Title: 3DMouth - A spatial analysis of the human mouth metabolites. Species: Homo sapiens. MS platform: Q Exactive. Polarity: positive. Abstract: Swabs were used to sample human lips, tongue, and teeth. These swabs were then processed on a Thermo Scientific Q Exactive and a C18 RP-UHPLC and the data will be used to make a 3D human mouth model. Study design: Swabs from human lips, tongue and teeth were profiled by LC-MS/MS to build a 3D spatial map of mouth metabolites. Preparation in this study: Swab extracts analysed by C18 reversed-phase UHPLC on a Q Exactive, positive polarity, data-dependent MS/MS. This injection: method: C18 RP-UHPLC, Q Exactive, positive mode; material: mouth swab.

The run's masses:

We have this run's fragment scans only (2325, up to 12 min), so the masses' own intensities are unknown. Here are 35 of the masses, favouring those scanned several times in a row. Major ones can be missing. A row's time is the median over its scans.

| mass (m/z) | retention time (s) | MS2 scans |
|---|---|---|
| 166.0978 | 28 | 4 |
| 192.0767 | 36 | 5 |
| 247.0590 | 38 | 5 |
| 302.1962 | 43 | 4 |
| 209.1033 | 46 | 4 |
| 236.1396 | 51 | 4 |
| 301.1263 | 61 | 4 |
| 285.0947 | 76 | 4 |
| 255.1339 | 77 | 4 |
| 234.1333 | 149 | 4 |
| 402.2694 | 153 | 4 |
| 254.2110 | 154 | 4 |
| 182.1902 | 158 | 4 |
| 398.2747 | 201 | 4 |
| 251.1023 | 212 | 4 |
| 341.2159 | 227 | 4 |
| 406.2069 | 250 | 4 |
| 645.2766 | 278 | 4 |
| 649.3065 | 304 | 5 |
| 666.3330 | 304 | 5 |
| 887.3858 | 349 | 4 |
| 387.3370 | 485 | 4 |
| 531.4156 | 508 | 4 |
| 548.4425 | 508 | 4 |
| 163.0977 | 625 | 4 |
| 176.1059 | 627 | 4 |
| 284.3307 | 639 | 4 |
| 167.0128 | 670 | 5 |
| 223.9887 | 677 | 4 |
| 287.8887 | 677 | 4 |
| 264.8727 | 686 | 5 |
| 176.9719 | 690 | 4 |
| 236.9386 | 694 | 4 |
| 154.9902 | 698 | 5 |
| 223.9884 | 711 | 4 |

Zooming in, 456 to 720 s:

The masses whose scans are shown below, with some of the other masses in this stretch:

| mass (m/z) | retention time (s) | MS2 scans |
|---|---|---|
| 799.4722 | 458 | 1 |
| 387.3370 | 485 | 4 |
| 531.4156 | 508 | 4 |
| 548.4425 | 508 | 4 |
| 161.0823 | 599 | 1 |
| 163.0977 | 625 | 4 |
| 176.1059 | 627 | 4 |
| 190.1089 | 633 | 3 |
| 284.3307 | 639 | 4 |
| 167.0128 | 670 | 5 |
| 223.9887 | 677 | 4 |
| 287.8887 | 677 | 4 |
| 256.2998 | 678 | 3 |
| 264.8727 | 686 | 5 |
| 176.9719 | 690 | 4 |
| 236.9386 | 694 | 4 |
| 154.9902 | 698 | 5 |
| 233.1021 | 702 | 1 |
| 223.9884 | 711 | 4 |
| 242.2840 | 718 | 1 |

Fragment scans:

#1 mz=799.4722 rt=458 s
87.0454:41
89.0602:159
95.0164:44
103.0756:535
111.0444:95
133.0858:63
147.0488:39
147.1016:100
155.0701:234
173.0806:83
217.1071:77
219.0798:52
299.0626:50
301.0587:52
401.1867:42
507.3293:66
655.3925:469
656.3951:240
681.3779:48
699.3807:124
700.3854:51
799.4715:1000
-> By mass alone: 89.0602 C4H9O2+, 87.0454 C4H7O2+. Possible markers: 89.0602 (polyethylene glycol unit).

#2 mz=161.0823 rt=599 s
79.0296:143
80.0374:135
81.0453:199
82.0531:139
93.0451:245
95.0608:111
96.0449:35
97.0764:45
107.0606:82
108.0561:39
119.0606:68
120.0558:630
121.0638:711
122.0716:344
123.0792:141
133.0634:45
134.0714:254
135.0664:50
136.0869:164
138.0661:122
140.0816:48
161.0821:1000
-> Ion formula C8H9N4+; adduct and structure open. Estimated probability 1.00.
Assigned peaks: 79.0296 = C4H3N2+; 81.0453 = C4H5N2+; 93.0451 = C5H5N2+; 95.0608 = C5H7N2+; 107.0606 = C6H7N2+; 108.0561 = C5H6N3+; 119.0606 = C7H7N2+; 120.0558 = C6H6N3+; 122.0716 = C6H8N3+; 134.0714 = C7H8N3+; 135.0664 = C6H7N4+; 161.0821 = C8H9N4+ (precursor)

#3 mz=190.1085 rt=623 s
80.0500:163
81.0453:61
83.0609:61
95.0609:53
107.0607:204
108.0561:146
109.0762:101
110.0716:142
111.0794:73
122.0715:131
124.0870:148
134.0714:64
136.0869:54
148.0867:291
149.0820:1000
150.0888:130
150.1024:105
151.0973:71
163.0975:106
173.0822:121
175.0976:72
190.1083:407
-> Ion formula C9H12N5+; adduct and structure open. Estimated probability 0.97.
Assigned peaks: 80.0500 = C5H6N+; 81.0453 = C4H5N2+; 83.0609 = C4H7N2+; 95.0609 = C5H7N2+; 107.0607 = C6H7N2+; 108.0561 = C5H6N3+; 109.0762 = C6H9N2+; 110.0716 = C5H8N3+; 122.0715 = C6H8N3+; 124.0870 = C6H10N3+; 134.0714 = C7H8N3+; 136.0869 = C7H10N3+; 148.0867 = C8H10N3+; 149.0820 = C7H9N4+; 150.1024 = C8H12N3+; 151.0973 = C7H11N4+; 163.0975 = C8H11N4+; 173.0822 = C9H9N4+; 190.1083 = C9H12N5+ (precursor)

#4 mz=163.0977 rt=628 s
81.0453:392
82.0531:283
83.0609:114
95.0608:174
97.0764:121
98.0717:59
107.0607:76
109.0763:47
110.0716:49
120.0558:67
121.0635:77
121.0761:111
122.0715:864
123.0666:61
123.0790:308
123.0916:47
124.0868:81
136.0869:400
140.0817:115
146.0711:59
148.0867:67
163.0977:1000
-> Ion formula C8H11N4+; adduct and structure open. Estimated probability 1.00.
Assigned peaks: 81.0453 = C4H5N2+; 83.0609 = C4H7N2+; 95.0608 = C5H7N2+; 97.0764 = C5H9N2+; 98.0717 = C4H8N3+; 107.0607 = C6H7N2+; 109.0763 = C6H9N2+; 110.0716 = C5H8N3+; 120.0558 = C6H6N3+; 121.0761 = C7H9N2+; 122.0715 = C6H8N3+; 123.0666 = C5H7N4+; 123.0916 = C7H11N2+; 124.0868 = C6H10N3+; 136.0869 = C7H10N3+; 146.0711 = C8H8N3+; 163.0977 = C8H11N4+ (precursor)

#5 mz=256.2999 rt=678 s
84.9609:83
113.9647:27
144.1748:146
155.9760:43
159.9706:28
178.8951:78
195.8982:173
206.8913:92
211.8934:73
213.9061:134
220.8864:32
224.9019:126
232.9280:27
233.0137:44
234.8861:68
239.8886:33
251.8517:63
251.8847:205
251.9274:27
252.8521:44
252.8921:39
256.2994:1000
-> Likely inorganic or metal-containing ion. Estimated probability 0.80.

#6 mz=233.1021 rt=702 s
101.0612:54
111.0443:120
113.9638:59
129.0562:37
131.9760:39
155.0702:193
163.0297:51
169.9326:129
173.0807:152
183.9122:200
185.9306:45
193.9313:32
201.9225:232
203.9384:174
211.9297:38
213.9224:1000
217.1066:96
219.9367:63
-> Mass differences fit C2H4O2 to 173.0807. By mass alone: 101.0612 C5H9O2+.

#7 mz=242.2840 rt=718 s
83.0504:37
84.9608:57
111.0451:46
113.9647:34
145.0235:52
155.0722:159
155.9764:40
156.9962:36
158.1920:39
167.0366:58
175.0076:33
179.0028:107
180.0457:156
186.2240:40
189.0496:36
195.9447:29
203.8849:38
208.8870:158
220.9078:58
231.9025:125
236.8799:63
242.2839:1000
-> Tentative composition C16H36N+.

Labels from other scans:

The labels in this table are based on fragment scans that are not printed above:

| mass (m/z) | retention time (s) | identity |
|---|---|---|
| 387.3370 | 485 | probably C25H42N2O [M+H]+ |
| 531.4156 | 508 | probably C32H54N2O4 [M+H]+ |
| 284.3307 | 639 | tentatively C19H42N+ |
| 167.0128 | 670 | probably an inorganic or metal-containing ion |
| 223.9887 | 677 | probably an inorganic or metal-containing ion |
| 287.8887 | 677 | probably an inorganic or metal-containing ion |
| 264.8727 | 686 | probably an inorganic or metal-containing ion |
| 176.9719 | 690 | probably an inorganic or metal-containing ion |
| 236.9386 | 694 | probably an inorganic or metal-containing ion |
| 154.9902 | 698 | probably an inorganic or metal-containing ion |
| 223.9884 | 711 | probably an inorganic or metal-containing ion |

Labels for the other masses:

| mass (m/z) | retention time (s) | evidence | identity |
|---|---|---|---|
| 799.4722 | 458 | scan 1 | no label |
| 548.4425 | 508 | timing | probably [M+NH4]+ of the molecule that gives 531.4156 (C32H54N2O4) |
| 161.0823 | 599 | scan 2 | C8H9N4+ |
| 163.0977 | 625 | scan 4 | C8H11N4+ |
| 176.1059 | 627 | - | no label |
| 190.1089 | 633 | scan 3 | C9H12N5+ |
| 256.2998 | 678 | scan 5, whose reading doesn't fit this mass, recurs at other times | no label (perhaps background, or a peak's tail) |
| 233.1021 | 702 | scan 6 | no label |
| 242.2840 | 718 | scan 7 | tentatively C16H36N+ |

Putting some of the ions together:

- At 508 s, 2 masses probably come from one molecule, C32H54N2O4: 531.4156 [M+H]+ and 548.4425 [M+NH4]+.